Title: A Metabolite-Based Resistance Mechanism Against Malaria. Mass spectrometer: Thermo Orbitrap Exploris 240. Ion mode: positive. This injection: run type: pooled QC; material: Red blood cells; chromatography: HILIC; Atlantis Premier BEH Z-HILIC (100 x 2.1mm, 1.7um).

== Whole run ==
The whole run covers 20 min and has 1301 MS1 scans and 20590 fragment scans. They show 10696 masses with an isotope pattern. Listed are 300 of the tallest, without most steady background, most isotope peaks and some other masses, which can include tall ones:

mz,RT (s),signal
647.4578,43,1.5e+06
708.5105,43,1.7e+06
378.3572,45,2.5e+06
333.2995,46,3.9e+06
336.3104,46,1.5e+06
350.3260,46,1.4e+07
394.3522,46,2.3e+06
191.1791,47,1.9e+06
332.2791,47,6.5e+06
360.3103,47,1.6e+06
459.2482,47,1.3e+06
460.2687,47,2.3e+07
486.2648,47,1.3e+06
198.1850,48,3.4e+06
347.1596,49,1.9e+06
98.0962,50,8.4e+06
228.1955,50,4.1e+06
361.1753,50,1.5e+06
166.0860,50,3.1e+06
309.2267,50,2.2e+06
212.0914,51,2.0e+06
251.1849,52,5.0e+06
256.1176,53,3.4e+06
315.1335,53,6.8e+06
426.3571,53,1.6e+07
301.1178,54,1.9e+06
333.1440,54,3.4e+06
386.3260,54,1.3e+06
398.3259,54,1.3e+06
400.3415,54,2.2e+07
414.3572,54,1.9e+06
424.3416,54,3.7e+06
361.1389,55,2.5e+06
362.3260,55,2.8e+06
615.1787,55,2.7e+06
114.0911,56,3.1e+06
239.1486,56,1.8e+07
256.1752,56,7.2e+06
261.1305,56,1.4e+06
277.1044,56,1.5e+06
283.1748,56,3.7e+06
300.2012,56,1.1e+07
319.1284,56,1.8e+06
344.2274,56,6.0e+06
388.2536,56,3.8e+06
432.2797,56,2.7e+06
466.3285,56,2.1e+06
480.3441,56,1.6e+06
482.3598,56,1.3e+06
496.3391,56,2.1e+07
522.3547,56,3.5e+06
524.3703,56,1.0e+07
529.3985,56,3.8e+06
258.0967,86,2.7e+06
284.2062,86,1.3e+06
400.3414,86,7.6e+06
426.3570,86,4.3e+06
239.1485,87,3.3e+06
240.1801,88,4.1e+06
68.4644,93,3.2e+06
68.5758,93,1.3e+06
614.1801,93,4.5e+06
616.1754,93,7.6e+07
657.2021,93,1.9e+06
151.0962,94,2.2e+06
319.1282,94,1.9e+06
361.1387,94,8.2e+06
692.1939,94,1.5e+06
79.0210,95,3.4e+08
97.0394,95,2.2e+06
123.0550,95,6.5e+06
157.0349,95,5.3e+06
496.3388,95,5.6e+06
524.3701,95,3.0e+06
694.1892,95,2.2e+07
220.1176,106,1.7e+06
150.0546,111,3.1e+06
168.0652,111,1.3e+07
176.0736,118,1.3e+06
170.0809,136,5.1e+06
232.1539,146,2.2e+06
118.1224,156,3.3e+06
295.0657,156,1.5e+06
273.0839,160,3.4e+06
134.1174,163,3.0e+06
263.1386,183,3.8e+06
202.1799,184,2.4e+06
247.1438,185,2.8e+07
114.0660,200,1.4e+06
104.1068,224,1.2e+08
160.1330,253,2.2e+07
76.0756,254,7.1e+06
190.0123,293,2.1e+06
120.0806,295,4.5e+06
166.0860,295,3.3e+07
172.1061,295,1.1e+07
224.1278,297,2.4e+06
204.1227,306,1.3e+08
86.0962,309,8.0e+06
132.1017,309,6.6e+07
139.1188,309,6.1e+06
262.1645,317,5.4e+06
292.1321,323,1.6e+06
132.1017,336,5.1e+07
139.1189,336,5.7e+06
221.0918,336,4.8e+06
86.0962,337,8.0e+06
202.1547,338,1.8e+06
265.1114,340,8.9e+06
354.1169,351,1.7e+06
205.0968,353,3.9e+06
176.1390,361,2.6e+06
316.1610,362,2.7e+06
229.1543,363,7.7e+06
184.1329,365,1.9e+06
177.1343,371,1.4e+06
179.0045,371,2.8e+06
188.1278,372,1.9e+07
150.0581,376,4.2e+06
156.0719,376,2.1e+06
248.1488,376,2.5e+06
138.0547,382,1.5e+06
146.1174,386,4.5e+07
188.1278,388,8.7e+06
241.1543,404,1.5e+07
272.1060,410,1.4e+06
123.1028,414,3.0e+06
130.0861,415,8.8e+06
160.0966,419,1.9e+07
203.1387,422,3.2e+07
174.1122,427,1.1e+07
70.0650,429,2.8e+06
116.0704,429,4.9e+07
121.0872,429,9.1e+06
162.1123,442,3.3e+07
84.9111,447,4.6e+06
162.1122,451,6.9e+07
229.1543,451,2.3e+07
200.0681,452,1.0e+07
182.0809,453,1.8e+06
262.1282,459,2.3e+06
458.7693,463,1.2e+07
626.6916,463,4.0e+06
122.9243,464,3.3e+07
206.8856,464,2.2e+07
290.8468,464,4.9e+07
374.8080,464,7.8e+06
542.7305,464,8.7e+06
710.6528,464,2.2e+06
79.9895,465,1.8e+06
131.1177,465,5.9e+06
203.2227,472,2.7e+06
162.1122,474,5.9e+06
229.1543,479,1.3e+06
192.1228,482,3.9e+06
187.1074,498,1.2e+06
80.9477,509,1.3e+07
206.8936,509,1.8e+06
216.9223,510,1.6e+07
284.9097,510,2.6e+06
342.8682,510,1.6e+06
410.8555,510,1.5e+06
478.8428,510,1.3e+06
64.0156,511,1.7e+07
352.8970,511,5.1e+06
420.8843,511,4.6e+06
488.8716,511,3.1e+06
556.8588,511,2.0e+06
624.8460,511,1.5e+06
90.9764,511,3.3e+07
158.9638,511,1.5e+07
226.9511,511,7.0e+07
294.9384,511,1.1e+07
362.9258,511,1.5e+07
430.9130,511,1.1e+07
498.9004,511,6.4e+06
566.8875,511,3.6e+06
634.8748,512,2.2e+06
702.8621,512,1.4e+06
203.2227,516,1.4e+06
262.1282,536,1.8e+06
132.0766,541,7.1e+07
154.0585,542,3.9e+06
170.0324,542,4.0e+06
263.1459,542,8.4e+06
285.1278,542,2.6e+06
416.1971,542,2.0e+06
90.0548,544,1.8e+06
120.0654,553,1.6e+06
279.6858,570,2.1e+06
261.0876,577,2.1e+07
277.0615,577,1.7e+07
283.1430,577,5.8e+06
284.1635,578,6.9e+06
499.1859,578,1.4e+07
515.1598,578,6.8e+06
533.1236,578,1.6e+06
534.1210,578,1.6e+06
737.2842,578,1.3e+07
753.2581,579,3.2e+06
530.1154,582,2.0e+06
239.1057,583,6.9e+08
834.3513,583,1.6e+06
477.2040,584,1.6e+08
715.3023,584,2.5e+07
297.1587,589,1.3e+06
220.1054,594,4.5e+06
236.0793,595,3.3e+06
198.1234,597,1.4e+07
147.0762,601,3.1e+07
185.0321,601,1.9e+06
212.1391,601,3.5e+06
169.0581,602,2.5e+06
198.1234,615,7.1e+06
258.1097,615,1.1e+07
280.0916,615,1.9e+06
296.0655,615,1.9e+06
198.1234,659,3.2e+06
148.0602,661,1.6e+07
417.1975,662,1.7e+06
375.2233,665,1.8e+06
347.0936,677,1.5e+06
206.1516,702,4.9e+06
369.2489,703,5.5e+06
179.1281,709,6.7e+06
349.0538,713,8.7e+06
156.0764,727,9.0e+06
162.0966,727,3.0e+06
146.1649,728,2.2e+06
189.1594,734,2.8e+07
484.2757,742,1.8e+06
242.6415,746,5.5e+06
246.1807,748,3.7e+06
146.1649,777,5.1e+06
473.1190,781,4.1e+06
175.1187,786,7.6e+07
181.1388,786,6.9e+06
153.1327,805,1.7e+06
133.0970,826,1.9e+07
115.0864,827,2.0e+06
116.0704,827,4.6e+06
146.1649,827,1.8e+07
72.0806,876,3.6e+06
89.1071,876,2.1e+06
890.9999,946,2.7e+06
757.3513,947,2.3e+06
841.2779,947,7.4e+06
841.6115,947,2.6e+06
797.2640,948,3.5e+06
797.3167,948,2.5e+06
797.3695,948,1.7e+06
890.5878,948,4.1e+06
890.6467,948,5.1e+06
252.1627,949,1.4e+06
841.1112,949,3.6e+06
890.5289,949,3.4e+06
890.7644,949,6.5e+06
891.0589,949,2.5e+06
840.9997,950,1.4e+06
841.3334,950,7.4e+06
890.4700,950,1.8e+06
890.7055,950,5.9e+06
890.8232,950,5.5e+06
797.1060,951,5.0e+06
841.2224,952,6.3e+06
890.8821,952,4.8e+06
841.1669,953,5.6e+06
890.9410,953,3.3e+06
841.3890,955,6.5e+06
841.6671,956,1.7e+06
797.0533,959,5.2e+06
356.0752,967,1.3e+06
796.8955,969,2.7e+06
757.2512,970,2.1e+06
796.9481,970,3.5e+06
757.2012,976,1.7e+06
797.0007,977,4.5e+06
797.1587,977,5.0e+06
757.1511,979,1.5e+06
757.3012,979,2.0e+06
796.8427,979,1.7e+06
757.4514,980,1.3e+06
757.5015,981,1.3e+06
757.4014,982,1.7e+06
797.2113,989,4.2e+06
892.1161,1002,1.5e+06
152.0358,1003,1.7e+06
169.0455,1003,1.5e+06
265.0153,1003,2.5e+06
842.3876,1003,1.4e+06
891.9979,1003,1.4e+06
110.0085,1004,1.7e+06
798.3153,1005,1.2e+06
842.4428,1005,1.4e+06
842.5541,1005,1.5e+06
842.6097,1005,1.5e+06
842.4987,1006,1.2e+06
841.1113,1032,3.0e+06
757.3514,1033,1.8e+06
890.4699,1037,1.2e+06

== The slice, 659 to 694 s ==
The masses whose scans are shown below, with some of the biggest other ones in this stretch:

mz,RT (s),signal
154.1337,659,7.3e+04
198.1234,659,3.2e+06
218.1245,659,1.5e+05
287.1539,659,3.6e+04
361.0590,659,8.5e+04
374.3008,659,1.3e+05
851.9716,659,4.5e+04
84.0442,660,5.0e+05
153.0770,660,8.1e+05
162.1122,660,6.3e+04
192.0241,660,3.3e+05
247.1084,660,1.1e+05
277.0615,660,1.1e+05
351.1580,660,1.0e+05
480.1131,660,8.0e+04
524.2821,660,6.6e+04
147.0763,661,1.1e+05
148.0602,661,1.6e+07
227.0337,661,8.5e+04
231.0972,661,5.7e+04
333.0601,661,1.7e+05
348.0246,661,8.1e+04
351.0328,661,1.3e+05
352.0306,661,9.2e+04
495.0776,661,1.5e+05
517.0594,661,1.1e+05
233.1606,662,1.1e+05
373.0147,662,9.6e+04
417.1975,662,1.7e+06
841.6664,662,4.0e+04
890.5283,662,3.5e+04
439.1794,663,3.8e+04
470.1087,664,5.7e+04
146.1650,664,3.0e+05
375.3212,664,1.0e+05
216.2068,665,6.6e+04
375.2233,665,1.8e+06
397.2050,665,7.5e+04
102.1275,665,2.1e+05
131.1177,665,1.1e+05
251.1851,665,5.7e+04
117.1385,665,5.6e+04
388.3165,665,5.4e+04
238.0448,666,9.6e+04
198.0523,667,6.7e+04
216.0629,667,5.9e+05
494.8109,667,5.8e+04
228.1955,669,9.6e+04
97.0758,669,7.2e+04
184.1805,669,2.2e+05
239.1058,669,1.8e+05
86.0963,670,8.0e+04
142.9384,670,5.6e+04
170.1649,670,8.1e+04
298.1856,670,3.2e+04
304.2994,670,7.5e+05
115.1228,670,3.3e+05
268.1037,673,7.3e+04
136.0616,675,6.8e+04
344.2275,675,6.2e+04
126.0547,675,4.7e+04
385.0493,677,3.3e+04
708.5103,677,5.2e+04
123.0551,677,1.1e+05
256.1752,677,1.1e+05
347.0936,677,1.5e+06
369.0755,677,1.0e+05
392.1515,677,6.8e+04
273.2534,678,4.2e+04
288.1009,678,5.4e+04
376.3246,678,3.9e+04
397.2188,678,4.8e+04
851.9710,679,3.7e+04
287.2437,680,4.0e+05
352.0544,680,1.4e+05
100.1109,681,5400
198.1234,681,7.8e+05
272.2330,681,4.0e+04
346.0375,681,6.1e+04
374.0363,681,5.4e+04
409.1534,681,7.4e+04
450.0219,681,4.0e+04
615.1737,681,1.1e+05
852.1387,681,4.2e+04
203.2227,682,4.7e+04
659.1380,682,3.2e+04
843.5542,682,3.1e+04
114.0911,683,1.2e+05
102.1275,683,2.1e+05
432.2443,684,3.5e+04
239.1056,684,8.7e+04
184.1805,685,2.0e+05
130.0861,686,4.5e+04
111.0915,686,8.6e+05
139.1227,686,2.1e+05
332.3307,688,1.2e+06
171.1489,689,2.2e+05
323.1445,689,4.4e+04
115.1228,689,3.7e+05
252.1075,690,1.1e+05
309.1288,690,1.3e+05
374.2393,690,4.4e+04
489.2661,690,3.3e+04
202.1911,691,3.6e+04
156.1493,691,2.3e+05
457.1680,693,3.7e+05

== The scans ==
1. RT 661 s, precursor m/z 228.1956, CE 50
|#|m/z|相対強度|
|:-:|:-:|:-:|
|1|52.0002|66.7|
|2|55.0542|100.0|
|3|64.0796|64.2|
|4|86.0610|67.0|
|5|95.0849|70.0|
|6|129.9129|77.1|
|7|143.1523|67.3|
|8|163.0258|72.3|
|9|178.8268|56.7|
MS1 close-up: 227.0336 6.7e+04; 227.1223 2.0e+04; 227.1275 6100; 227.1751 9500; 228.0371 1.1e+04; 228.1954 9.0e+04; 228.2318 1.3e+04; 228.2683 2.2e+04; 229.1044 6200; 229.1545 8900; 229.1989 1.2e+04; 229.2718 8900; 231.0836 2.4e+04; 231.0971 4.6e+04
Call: Best ion formula, uncertain: C13H26NO2+. Some main peaks are unassigned, so the spectrum may be mixed.

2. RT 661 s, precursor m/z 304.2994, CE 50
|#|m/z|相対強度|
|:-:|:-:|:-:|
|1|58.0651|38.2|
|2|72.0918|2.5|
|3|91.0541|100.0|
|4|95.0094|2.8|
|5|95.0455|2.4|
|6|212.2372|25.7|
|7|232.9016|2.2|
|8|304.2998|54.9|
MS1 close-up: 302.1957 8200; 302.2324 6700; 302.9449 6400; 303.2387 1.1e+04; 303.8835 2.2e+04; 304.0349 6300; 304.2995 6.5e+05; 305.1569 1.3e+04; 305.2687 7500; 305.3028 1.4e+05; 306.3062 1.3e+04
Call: Composition C21H38N+; not identified further. Estimated probability 1.00.
Assigned peaks:
  58.0651: C3H8N+
  91.0541: C7H7+
  212.2372: C14H30N+
  304.2998: precursor

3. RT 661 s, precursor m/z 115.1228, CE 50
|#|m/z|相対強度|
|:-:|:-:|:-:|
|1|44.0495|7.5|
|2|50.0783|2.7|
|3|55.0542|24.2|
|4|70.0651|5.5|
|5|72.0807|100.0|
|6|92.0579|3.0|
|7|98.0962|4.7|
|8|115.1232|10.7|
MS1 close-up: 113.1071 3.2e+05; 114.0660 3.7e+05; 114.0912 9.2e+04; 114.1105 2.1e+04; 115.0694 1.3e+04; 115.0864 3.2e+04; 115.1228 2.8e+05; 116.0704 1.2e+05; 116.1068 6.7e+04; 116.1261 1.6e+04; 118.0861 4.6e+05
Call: Ion C6H15N2+, likely [M+H]+ of C6H14N2; structure open. Estimated probability 0.74.
Assigned peaks:
  44.0495: C2H6N+
  55.0542: C4H7+
  70.0651: C4H8N+
  72.0807: C4H10N+
  98.0962: C6H12N+
  115.1232: precursor
Candidates for C6H14N2 [M+H]+, with the chance of each:
  2,4,5-trimethylimidazolidine, CC1NC(C)C(C)N1, p=5%
  2-methyl-1,3-diazepane, CC1NCCCCN1, p=4%
  N'-ethenylbutane-1,4-diamine, C=CNCCCCN, p=4%
  2-(aziridin-1-yl)-2-methylpropan-1-amine, CC(C)(CN)N1CC1, p=3%
  not listed, p=84%

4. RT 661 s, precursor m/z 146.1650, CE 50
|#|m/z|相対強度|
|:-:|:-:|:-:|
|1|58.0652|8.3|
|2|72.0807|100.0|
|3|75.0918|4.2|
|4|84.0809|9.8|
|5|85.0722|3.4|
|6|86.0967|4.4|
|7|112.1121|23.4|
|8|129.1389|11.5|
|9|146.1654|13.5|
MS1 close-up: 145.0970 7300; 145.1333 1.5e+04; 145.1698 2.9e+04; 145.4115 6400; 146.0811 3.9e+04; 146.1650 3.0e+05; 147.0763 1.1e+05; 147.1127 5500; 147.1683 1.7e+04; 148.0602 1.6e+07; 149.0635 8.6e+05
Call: C7H19N3, seen as [M+H]+. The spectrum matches spermidine, NCCCCNCCCN (MSI level 2). Belongs to Organic nitrogen compounds / Organonitrogen compounds.
Assigned peaks:
  58.0652: C3H8N+
  72.0807: C4H10N+ from *CCCCN
  75.0918: C3H11N2+
  129.1389: C7H17N2+
  146.1654: precursor

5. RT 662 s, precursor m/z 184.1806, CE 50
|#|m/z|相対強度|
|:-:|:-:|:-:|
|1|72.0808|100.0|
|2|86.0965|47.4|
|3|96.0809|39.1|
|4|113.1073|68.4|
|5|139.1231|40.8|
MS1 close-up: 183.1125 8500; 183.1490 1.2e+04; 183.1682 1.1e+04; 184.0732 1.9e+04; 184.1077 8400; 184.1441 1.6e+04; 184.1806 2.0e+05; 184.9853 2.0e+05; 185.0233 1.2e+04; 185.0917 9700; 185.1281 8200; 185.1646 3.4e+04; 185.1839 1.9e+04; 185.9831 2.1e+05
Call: Ion C10H22N3+, likely [M+H]+ of C10H21N3; structure open. Estimated probability 0.80.
Assigned peaks:
  72.0808: C4H10N+
  86.0965: C5H12N+
  96.0809: C6H10N+
  113.1073: C6H13N2+
  139.1231: C8H15N2+

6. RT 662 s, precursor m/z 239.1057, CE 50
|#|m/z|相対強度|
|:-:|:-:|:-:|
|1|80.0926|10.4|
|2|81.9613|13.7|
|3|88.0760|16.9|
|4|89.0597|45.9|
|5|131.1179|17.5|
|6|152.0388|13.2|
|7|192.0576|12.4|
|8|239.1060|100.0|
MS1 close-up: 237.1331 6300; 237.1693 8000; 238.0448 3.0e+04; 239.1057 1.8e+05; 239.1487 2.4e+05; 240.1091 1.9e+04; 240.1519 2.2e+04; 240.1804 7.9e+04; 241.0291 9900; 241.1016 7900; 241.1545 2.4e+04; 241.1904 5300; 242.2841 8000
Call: [M+H]+ of C8H18N2O4S, probably 4-(2-Hydroxyethyl)-1-piperazineethanesulfonic acid, O=S(=O)(O)CCN1CCN(CCO)CC1. Estimated probability 0.81. Likely class: Diazinanes. The spectrum may be mixed.
Assigned peaks:
  88.0760: C4H10NO+
  89.0597: C4H9O2+
  131.1179: C6H15N2O+ from *N1CCN(CCO)CC1
  239.1060: precursor
Candidates for C8H18N2O4S [M+H]+, with the chance of each:
  4-(2-Hydroxyethyl)-1-piperazineethanesulfonic acid, O=S(=O)(O)CCN1CCN(CCO)CC1, p=81%
  not listed, p=19%

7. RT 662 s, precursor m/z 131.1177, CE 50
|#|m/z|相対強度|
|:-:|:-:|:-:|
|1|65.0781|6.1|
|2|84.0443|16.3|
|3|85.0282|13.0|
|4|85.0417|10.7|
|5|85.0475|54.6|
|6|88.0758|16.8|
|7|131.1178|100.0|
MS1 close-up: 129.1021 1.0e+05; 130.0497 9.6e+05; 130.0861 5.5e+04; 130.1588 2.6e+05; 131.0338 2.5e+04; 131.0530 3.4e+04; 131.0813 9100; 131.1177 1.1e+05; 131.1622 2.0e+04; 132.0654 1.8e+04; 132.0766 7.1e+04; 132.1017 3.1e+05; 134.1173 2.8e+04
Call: Best ion formula, uncertain: C6H15N2O+. May be an in-source fragment.

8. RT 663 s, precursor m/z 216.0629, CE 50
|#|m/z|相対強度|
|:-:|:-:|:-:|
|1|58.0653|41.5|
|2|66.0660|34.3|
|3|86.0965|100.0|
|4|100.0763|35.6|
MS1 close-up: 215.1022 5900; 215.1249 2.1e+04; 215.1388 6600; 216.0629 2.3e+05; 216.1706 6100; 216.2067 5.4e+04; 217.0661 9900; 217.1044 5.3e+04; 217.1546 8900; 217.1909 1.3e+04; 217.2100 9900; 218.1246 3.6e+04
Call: Best ion formula, uncertain: C5H15NO6P+. This scan alone may not settle the call. Estimated probability 0.77.
Assigned peaks:
  58.0653: C3H8N+
  86.0965: C5H12N+
  100.0763: C5H10NO+

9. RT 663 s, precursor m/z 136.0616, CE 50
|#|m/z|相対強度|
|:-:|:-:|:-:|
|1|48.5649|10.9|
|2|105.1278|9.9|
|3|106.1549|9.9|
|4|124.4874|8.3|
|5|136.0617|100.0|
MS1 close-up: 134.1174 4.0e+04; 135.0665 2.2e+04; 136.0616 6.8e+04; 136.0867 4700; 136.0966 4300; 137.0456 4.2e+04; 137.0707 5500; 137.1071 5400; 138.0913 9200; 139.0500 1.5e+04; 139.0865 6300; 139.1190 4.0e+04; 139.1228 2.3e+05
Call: Composition C5H6N5+; not identified further. This scan alone may not settle the call.

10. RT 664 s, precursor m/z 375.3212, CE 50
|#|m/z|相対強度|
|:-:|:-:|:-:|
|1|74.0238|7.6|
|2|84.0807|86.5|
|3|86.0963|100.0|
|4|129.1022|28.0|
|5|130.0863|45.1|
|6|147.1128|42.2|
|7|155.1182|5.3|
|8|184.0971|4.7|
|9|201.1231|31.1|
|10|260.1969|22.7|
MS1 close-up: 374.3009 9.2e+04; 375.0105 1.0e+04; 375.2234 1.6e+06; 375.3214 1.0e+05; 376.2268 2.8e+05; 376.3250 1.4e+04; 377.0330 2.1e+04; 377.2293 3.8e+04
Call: Composition C20H43N2O4+; not identified further. This scan alone may not settle the call. Estimated probability 0.95. The spectrum may be mixed.
Assigned peaks:
  74.0238: C2H4NO2+
  84.0807: C5H10N+
  86.0963: C5H12N+
  129.1022: C6H13N2O+
  130.0863: C6H12NO2+
  147.1128: C6H15N2O2+
  155.1182: C8H15N2O+
  184.0971: C9H14NO3+
  201.1231: C9H17N2O3+

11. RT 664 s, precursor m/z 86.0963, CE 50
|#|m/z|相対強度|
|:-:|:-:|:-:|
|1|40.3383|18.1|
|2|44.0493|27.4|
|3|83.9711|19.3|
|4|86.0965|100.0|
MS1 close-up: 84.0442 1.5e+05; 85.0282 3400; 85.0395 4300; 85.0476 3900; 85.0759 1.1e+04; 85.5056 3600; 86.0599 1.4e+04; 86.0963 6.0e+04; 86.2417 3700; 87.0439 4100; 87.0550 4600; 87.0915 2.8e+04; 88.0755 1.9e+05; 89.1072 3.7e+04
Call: Composition C5H12N+; not identified further. This scan alone may not settle the call.

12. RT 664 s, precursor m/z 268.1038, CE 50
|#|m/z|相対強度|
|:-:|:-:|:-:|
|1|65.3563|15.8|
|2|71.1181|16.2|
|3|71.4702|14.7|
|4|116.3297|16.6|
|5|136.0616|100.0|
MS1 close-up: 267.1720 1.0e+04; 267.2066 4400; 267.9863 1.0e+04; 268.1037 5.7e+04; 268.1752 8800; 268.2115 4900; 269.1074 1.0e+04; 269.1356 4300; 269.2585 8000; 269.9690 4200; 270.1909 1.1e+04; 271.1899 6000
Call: Composition C10H14N5O4+; not identified further. This scan alone may not settle the call. Estimated probability 0.94.
Assigned peaks:
  136.0616: C5H6N5+
Candidates for C10H13N5O4 [M+H]+, with the chance of each:
  2-(hydroxymethyl)-5-(2-imino-1H-purin-9-yl)oxolane-3,4-diol, N=c1nc2c(c[nH]1)ncn2C1OC(CO)C(O)C1O, p=12%
  Adenosine, Nc1ncnc2c1ncn2C1OC(CO)C(O)C1O, p=4%
  2-(6-aminopurin-9-yl)oxane-3,4,5-triol, Nc1ncnc2c1ncn2C1OCC(O)C(O)C1O, p=3%
  not listed, p=81%

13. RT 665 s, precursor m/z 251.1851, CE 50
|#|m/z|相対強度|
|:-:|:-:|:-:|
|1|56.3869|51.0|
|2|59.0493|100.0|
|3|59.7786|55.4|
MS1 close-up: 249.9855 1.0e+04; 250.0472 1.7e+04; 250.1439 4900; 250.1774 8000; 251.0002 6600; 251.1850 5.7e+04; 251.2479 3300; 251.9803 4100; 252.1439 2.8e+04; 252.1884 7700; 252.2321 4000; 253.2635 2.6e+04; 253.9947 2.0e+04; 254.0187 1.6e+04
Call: Composition C12H27O5+; not identified further. This scan alone may not settle the call. Some main peaks are unassigned, so the spectrum may be mixed.

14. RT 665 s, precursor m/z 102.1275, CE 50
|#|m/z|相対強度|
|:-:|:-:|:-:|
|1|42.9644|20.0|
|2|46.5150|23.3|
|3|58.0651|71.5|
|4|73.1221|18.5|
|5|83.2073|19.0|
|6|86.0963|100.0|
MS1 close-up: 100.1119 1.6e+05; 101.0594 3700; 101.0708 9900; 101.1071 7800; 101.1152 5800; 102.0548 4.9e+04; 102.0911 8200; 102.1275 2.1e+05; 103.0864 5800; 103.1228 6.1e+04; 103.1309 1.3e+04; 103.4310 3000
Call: Ion C6H16N+, likely [M+H]+ of C6H15N; structure open. Estimated probability 0.83. Likely class: Organonitrogen compounds.
Assigned peaks:
  58.0651: C3H8N+
  86.0963: C5H12N+
Candidates for C6H15N [M+H]+, with the chance of each:
  1,3-Dimethylbutylamine, CC(C)CC(C)N, p=38%
  Triethylamine, CCN(CC)CC, p=10%
  N,N-dimethylbutylamine, CCCCN(C)C, p=6%
  not listed, p=46%

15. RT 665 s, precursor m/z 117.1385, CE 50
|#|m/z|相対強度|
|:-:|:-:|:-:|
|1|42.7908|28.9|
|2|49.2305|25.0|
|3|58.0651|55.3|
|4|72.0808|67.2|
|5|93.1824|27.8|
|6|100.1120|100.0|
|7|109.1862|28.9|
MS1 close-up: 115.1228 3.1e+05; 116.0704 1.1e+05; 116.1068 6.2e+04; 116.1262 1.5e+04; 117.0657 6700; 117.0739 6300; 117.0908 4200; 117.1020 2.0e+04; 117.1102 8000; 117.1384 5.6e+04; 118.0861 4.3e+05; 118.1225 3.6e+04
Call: Ion C6H17N2+, likely [M+H]+ of C6H16N2; structure open. Estimated probability 0.98. Likely class: Organonitrogen compounds.
Assigned peaks:
  58.0651: C3H8N+
  72.0808: C4H10N+
  100.1120: C6H14N+

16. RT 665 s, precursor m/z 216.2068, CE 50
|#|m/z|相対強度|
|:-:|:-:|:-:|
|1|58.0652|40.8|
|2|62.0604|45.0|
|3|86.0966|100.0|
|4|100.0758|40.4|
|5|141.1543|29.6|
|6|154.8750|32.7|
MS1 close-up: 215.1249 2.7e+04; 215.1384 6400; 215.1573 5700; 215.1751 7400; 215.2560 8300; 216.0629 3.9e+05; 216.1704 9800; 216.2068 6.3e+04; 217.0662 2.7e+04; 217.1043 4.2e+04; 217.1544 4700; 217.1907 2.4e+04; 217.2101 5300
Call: Best ion formula, uncertain: C11H26N3O+. Estimated probability 0.80. The spectrum may be mixed.
Assigned peaks:
  58.0652: C3H8N+
  62.0604: C2H8NO+
  86.0966: C5H12N+
  100.0758: C5H10NO+

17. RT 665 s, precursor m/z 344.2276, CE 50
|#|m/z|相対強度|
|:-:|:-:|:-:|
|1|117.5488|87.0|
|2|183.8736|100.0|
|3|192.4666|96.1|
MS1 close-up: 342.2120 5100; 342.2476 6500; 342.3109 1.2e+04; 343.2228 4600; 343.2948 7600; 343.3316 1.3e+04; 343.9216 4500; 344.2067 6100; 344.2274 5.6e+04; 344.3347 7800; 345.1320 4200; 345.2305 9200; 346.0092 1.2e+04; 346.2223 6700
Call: Best ion formula, uncertain: C14H34NO8+. This scan alone may not settle the call. Some main peaks are unassigned, so the spectrum may be mixed.

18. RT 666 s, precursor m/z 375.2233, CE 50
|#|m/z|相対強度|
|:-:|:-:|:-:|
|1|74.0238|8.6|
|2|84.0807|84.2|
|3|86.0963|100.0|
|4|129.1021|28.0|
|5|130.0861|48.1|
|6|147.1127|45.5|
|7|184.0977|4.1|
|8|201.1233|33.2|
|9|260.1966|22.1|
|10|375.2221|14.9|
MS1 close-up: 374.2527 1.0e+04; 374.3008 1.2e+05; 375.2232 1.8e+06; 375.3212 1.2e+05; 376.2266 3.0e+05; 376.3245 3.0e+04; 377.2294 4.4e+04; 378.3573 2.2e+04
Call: Ion C16H31N4O6+, likely [M+H]+ of C16H30N4O6; structure open. Estimated probability 1.00.
Assigned peaks:
  74.0238: C2H4NO2+
  84.0807: C5H10N+
  86.0963: C5H12N+
  129.1021: C6H13N2O+
  130.0861: C6H12NO2+
  147.1127: C6H15N2O2+
  201.1233: C9H17N2O3+
  260.1966: C12H26N3O3+
  375.2221: precursor
Candidates for C16H30N4O6 [M+H]+, with the chance of each:
  aspartylleucyllysine, CC(C)CC(NC(=O)C(N)CC(=O)O)C(=O)NC(CCCCN)C(=O)O, p=10%
  aspartylisoleucyllysine, CCC(C)C(NC(=O)C(N)CC(=O)O)C(=O)NC(CCCCN)C(=O)O, p=9%
  not listed, p=81%

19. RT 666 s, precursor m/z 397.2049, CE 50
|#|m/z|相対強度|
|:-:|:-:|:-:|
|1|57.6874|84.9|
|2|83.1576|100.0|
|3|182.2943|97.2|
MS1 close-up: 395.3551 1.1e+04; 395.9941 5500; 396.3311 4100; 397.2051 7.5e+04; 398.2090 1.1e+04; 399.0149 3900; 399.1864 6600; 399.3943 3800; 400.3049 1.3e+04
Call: Appears at about the same time as scan 18, and together they fit one molecule, C16H30N4O6, as [M+H]+ there and [M+Na]+ here. That would make the ion C16H30N4NaO6+.

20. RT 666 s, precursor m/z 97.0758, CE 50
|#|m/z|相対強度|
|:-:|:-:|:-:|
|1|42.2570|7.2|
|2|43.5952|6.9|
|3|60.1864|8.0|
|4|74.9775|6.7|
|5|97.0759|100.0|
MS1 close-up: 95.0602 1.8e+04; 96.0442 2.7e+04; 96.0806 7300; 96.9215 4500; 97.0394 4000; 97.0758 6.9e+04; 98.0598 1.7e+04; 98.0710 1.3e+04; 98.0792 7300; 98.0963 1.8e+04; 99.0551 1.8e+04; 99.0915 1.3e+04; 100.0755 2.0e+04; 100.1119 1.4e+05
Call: Composition C5H9N2+; not identified further. This scan alone may not settle the call.

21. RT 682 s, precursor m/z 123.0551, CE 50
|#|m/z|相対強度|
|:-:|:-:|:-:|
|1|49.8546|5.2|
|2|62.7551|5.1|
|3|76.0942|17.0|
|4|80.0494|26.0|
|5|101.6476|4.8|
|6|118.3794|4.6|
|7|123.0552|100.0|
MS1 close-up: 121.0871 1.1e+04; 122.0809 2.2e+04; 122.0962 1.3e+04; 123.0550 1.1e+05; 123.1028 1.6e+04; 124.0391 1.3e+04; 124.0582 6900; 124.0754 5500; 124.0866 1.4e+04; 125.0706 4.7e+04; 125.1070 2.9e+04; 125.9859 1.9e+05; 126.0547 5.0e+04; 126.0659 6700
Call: Composition C6H7N2O+; not identified further. This scan alone may not settle the call.

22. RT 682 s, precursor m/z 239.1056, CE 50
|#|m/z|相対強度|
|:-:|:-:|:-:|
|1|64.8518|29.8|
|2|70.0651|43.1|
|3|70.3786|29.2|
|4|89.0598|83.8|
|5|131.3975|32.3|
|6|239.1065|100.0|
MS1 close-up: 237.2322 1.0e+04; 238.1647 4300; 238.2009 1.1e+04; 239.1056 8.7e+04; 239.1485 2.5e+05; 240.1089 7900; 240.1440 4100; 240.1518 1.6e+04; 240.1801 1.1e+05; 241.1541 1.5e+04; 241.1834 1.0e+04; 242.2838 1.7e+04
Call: Ion C8H19N2O4S+, likely [M+H]+ of C8H18N2O4S; structure open. Estimated probability 0.75. The spectrum may be mixed.
Assigned peaks:
  70.0651: C4H8N+
  89.0598: C4H9O2+
  239.1065: precursor

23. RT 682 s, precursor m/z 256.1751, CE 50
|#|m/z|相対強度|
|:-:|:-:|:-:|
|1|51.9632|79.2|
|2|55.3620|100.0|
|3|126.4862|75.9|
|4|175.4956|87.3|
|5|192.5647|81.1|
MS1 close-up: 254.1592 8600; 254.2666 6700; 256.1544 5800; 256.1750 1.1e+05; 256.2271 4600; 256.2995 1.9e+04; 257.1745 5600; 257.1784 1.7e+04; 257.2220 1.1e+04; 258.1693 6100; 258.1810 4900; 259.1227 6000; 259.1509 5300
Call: Composition C10H26NO6+; not identified further. This ion alone may not settle the call. Some main peaks are unassigned, so the spectrum may be mixed.

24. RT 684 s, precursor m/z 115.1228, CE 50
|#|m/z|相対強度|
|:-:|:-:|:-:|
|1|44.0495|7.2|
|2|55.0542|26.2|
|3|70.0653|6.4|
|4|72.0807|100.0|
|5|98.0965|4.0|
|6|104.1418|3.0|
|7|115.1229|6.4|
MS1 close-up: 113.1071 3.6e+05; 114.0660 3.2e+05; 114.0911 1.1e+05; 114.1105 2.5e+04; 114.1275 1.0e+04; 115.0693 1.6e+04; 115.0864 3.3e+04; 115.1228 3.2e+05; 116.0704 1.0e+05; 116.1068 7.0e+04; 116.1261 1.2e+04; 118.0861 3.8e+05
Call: Ion C6H15N2+, likely [M+H]+ of C6H14N2; structure open. Estimated probability 0.74.
Assigned peaks:
  44.0495: C2H6N+
  55.0542: C4H7+
  70.0653: C4H8N+
  72.0807: C4H10N+
  115.1229: precursor
Candidates for C6H14N2 [M+H]+, with the chance of each:
  2,4,5-trimethylimidazolidine, CC1NC(C)C(C)N1, p=5%
  2-methyl-1,3-diazepane, CC1NCCCCN1, p=4%
  N'-ethenylbutane-1,4-diamine, C=CNCCCCN, p=4%
  2-(aziridin-1-yl)-2-methylpropan-1-amine, CC(C)(CN)N1CC1, p=3%
  not listed, p=84%

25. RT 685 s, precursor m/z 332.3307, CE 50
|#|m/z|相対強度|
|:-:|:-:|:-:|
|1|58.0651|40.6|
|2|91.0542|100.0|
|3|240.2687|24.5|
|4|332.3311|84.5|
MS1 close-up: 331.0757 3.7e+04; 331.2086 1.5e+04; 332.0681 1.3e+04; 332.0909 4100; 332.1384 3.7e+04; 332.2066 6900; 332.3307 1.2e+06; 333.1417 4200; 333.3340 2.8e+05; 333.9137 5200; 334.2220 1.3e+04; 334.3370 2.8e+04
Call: Benzyl-dimethyl-tetradecylammonium, CCCCCCCCCCCCCC[N+](C)(C)Cc1ccccc1 or a close isomer (C23H42N, [M]+). Estimated probability 0.97. Likely class: Benzene and substituted derivatives.
Assigned peaks:
  58.0651: C3H8N+
  91.0542: C7H7+
  240.2687: C16H34N+
  332.3311: precursor

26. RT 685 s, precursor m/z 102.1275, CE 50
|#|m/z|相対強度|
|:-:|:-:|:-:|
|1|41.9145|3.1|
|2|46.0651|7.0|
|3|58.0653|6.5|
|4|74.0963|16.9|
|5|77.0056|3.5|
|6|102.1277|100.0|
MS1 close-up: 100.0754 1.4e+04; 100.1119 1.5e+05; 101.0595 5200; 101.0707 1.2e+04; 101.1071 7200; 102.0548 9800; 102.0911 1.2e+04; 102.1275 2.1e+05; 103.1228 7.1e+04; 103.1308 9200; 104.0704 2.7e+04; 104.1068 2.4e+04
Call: Composition C6H16N+; not identified further. Estimated probability 1.00. Likely class: Organonitrogen compounds.
Assigned peaks:
  46.0651: C2H8N+
  58.0653: C3H8N+
  74.0963: C4H12N+
  102.1277: precursor

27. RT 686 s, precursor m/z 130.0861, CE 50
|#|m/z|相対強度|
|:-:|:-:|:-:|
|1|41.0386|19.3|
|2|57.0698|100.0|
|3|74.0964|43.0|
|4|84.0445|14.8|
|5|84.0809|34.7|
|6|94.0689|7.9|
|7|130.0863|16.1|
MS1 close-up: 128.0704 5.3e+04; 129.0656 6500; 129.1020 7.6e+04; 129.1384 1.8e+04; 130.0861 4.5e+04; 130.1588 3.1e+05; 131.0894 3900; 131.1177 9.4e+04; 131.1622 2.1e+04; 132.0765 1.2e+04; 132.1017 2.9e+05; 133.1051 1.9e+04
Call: Ion C6H12NO2+, likely [M+H]+ of C6H11NO2; structure open. Estimated probability 0.96.
Assigned peaks:
  41.0386: C3H5+
  57.0698: C4H9+
  74.0964: C4H12N+
  84.0445: C4H6NO+
  84.0809: C5H10N+
  130.0863: precursor
Candidates for C6H11NO2 [M+H]+, with the chance of each:
  Pipecolic acid, O=C(O)C1CCCCN1, p=21%
  2-imino-4-methylpentanoic acid, CC(C)CC(=N)C(=O)O, p=3%
  not listed, p=76%

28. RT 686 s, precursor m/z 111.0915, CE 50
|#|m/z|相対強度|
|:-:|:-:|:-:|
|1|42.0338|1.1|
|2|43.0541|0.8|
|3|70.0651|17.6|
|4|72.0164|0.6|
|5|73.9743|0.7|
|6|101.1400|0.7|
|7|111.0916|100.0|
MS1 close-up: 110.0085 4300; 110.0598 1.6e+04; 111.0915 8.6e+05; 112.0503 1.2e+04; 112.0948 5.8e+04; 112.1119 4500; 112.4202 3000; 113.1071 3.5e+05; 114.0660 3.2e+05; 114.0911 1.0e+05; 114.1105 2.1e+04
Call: Composition C6H11N2+; not identified further. Estimated probability 0.98.
Assigned peaks:
  42.0338: C2H4N+
  43.0541: C3H7+
  70.0651: C4H8N+
  111.0916: precursor

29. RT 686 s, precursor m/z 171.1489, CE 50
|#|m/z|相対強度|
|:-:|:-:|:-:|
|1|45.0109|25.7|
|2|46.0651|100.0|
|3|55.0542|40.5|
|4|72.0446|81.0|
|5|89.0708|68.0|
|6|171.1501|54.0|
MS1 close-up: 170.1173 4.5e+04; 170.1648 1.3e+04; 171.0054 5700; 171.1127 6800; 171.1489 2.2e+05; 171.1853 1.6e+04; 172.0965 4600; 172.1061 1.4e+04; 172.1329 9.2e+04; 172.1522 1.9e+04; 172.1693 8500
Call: Ion C9H19N2O+, likely [M+H]+ of C9H18N2O; structure open. Estimated probability 0.99.
Assigned peaks:
  46.0651: C2H8N+
  55.0542: C4H7+
  72.0446: C3H6NO+
  89.0708: C3H9N2O+
  171.1501: precursor
Candidates for C9H18N2O [M+H]+, with the chance of each:
  3-Cyclohexyl-1,1-dimethylurea, CN(C)C(=O)NC1CCCCC1, p=31%
  not listed, p=69%

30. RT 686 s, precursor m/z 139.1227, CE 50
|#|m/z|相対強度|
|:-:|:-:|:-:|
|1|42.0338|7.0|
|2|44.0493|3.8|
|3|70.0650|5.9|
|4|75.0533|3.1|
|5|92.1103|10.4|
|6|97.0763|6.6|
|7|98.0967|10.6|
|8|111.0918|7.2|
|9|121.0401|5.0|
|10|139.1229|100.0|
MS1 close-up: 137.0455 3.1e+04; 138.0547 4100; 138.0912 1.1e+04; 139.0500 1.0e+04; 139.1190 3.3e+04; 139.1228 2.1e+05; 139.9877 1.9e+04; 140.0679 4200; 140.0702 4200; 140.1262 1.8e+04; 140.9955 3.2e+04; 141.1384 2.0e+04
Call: Composition C8H15N2+; not identified further. Estimated probability 1.00.
Assigned peaks:
  42.0338: C2H4N+
  44.0493: C2H6N+
  70.0650: C4H8N+
  97.0763: C5H9N2+
  98.0967: C6H12N+
  111.0918: C6H11N2+
  139.1229: precursor

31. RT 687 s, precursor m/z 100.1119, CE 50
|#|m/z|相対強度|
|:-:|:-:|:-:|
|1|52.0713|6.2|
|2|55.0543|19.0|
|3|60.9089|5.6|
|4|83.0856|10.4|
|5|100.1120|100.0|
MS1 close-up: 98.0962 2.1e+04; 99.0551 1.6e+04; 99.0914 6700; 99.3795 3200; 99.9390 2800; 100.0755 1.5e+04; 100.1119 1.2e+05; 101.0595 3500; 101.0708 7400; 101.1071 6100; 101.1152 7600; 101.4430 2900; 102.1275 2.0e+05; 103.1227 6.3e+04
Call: Composition C6H14N+; not identified further. Estimated probability 1.00.
Assigned peaks:
  55.0543: C4H7+
  83.0856: C6H11+
  100.1120: precursor

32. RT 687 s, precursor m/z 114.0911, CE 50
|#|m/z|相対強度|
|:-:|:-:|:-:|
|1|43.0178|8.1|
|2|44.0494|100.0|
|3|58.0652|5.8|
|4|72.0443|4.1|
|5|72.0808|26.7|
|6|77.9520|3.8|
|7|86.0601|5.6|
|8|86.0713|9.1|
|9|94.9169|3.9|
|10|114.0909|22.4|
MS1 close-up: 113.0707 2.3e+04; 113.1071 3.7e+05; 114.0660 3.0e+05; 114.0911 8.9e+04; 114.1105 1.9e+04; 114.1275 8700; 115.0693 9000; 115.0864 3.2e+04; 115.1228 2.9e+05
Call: Composition C6H12NO+; not identified further. Estimated probability 0.97.
Assigned peaks:
  43.0178: C2H3O+
  44.0494: C2H6N+
  58.0652: C3H8N+
  72.0443: C3H6NO+
  72.0808: C4H10N+
  86.0601: C4H8NO+
  114.0909: precursor

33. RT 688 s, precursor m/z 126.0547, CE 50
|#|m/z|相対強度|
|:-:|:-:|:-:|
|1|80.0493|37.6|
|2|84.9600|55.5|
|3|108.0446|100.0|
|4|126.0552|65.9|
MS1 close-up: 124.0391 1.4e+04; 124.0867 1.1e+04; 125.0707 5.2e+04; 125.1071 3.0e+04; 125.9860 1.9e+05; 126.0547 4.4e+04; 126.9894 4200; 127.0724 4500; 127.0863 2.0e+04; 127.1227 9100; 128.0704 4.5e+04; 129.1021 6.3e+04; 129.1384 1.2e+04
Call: Ion C6H8NO2+, likely [M+H]+ of C6H7NO2; structure open. Estimated probability 0.98.
Assigned peaks:
  80.0493: C5H6N+
  108.0446: C6H6NO+
  126.0552: precursor

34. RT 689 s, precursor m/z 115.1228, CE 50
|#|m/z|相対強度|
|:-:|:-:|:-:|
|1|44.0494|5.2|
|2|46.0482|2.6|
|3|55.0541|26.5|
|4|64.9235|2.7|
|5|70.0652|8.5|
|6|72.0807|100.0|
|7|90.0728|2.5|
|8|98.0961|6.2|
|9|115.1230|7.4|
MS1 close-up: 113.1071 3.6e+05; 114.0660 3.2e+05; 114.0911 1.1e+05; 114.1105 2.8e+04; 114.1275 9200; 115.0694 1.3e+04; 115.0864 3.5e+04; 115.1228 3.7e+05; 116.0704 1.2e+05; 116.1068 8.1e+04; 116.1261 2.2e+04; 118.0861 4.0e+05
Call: Ion C6H15N2+, likely [M+H]+ of C6H14N2; structure open. Estimated probability 0.74.
Assigned peaks:
  44.0494: C2H6N+
  55.0541: C4H7+
  70.0652: C4H8N+
  72.0807: C4H10N+
  98.0961: C6H12N+
  115.1230: precursor
Candidates for C6H14N2 [M+H]+, with the chance of each:
  2,4,5-trimethylimidazolidine, CC1NC(C)C(C)N1, p=5%
  2-methyl-1,3-diazepane, CC1NCCCCN1, p=4%
  N'-ethenylbutane-1,4-diamine, C=CNCCCCN, p=4%
  2-(aziridin-1-yl)-2-methylpropan-1-amine, CC(C)(CN)N1CC1, p=3%
  not listed, p=84%

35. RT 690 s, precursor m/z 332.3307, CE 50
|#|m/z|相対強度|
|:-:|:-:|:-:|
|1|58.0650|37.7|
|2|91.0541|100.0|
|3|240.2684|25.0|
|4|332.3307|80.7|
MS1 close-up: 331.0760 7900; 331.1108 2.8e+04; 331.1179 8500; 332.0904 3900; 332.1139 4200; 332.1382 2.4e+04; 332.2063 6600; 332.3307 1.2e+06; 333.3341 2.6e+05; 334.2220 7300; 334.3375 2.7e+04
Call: Composition C23H42N+; not identified further. Estimated probability 1.00.
Assigned peaks:
  58.0650: C3H8N+
  91.0541: C7H7+
  240.2684: C16H34N+
  332.3307: precursor

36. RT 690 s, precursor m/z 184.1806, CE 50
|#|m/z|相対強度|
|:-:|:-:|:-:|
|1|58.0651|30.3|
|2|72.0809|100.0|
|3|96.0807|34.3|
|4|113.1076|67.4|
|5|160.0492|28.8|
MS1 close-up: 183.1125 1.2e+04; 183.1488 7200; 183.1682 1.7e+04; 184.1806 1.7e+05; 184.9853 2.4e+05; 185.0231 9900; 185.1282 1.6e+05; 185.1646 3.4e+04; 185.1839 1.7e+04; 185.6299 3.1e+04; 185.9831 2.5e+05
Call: Ion C10H22N3+, likely [M+H]+ of C10H21N3; structure open. Estimated probability 0.82.
Assigned peaks:
  58.0651: C3H8N+
  72.0809: C4H10N+
  96.0807: C6H10N+
  113.1076: C6H13N2+

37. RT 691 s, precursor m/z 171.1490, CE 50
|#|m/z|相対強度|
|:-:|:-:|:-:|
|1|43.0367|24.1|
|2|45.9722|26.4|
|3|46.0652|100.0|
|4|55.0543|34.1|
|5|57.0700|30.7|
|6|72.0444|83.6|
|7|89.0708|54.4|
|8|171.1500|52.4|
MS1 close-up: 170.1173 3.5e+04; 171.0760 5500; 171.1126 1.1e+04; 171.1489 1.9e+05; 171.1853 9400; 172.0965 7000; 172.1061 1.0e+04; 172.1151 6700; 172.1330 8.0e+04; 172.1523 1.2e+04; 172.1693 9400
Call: Ion C9H19N2O+, likely [M+H]+ of C9H18N2O; structure open. Estimated probability 0.97. Likely class: Organic carbonic acids and derivatives.
Assigned peaks:
  46.0652: C2H8N+
  55.0543: C4H7+
  57.0700: C4H9+
  72.0444: C3H6NO+
  89.0708: C3H9N2O+
  171.1500: precursor
Candidates for C9H18N2O [M+H]+, with the chance of each:
  3-Cyclohexyl-1,1-dimethylurea, CN(C)C(=O)NC1CCCCC1, p=30%
  not listed, p=70%

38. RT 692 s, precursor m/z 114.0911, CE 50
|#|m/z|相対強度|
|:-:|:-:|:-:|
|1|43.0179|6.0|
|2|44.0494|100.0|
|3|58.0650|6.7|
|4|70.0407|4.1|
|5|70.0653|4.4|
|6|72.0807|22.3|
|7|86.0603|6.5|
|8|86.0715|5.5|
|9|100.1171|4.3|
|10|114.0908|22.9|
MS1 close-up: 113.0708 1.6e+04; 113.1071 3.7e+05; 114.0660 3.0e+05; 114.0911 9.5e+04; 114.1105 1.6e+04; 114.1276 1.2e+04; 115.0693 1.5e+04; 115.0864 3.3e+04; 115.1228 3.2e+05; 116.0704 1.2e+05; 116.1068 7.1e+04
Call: Composition C6H12NO+; not identified further. Estimated probability 0.97.
Assigned peaks:
  43.0179: C2H3O+
  44.0494: C2H6N+
  58.0650: C3H8N+
  70.0653: C4H8N+
  72.0807: C4H10N+
  86.0603: C4H8NO+
  114.0908: precursor

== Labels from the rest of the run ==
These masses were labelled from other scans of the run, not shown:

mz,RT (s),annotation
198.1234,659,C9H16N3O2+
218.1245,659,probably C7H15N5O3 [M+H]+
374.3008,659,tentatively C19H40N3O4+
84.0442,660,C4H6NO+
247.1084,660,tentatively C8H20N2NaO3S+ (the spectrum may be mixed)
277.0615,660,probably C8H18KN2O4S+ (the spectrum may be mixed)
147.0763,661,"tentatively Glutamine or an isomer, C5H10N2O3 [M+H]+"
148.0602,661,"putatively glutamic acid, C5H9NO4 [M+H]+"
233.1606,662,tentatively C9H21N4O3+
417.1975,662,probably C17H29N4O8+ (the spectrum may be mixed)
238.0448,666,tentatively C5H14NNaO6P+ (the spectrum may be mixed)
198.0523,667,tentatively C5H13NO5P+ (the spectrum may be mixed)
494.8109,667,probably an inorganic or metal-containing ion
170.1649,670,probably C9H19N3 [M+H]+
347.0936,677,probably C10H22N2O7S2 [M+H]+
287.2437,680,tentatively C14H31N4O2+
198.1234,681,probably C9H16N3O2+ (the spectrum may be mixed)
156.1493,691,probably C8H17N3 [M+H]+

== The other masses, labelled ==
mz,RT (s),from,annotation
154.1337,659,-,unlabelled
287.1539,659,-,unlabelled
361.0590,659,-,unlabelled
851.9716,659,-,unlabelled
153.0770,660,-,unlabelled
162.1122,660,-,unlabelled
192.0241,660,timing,probably [M+2Na-H]+ of the molecule that gives 148.0602 (putatively glutamic acid)
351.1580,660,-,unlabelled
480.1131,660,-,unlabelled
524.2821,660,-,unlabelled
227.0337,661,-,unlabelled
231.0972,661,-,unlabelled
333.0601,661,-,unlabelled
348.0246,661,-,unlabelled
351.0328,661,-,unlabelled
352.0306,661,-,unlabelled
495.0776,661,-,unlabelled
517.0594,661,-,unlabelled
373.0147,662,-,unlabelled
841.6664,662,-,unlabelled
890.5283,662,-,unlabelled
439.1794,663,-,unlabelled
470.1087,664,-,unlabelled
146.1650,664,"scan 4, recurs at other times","putatively spermidine, C7H19N3 [M+H]+ (perhaps background, or a peak's tail)"
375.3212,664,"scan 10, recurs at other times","probably C20H43N2O4+ (the spectrum may be mixed) (perhaps background, or a peak's tail)"
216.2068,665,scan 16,tentatively C11H26N3O+ (the spectrum may be mixed)
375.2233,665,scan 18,probably C16H30N4O6 [M+H]+
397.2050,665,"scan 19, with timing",probably [M+Na]+ of the molecule that gives 375.2233 (C16H30N4O6)
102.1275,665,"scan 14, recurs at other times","probably C6H15N [M+H]+ (perhaps background, or a peak's tail)"
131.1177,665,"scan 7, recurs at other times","tentatively C6H15N2O+ (perhaps background, or a peak's tail)"
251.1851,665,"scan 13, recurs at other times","probably C12H27O5+ (the spectrum may be mixed) (perhaps background, or a peak's tail)"
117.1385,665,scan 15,probably C6H16N2 [M+H]+
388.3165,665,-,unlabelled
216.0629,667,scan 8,tentatively C5H15NO6P+
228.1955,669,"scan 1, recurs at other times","tentatively C13H26NO2+ (the spectrum may be mixed) (perhaps background, or a peak's tail)"
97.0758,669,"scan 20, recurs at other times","probably C5H9N2+ (perhaps background, or a peak's tail)"
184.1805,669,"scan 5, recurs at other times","probably C10H21N3 [M+H]+ (perhaps background, or a peak's tail)"
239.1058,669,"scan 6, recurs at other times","likely 4-(2-Hydroxyethyl)-1-piperazineethanesulfonic acid, C8H18N2O4S [M+H]+ (the spectrum may be mixed), usually a lab contaminant (perhaps background, or a peak's tail)"
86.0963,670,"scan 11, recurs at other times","probably C5H12N+ (perhaps background, or a peak's tail)"
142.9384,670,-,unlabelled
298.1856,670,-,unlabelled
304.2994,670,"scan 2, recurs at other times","C21H38N+ (perhaps background, or a peak's tail)"
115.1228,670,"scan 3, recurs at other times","probably C6H14N2 [M+H]+ (perhaps background, or a peak's tail)"
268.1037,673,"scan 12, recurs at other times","probably C10H14N5O4+ (perhaps background, or a peak's tail)"
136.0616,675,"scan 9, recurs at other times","probably C5H6N5+ (perhaps background, or a peak's tail)"
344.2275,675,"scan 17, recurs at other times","tentatively C14H34NO8+ (the spectrum may be mixed) (perhaps background, or a peak's tail)"
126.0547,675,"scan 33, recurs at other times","probably C6H7NO2 [M+H]+ (perhaps background, or a peak's tail)"
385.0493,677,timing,probably [M+K]+ of the molecule that gives 347.0936 (C10H22N2O7S2)
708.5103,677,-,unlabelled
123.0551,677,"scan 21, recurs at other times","probably C6H7N2O+ (perhaps background, or a peak's tail)"
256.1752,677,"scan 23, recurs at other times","probably C10H26NO6+ (the spectrum may be mixed) (perhaps background, or a peak's tail)"
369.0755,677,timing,probably [M+Na]+ of the molecule that gives 347.0936 (C10H22N2O7S2)
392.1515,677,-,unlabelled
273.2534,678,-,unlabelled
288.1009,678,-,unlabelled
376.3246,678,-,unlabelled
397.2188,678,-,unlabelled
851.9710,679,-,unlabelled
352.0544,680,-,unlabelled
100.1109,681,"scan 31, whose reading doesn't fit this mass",unlabelled
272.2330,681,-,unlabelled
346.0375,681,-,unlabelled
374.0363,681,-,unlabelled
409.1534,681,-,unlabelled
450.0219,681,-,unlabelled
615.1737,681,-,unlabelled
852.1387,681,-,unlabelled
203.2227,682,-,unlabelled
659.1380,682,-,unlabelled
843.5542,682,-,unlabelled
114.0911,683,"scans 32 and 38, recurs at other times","C6H12NO+ (perhaps background, or a peak's tail)"
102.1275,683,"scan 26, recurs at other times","C6H16N+ (perhaps background, or a peak's tail)"
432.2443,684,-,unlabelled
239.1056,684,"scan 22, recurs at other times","probably C8H18N2O4S [M+H]+ (the spectrum may be mixed) (perhaps background, or a peak's tail)"
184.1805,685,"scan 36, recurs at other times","probably C10H21N3 [M+H]+ (perhaps background, or a peak's tail)"
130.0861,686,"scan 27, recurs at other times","probably C6H11NO2 [M+H]+ (perhaps background, or a peak's tail)"
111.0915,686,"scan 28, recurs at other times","C6H11N2+ (perhaps background, or a peak's tail)"
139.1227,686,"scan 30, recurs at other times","C8H15N2+ (perhaps background, or a peak's tail)"
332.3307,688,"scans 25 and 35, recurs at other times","Benzyl-dimethyl-tetradecylammonium or an isomer, C23H42N [M]+, usually a lab contaminant (perhaps background, or a peak's tail)"
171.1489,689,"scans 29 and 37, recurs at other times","probably C9H18N2O [M+H]+ (perhaps background, or a peak's tail)"
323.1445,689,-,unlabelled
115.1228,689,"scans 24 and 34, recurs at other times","probably C6H14N2 [M+H]+ (perhaps background, or a peak's tail)"
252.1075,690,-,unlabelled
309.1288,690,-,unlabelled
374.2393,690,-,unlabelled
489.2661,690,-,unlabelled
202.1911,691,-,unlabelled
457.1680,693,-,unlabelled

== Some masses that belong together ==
- At 661 s, 2 masses probably come from one molecule, putatively glutamic acid (C5H9NO4): 148.0602 [M+H]+ and 192.0241 [M+2Na-H]+.
- At 665 s, 2 masses probably come from one molecule, C16H30N4O6: 375.2233 [M+H]+ and 397.2050 [M+Na]+.
- At 677 s, 3 masses probably come from one molecule, C10H22N2O7S2: 347.0936 [M+H]+, 369.0755 [M+Na]+ and 385.0493 [M+K]+.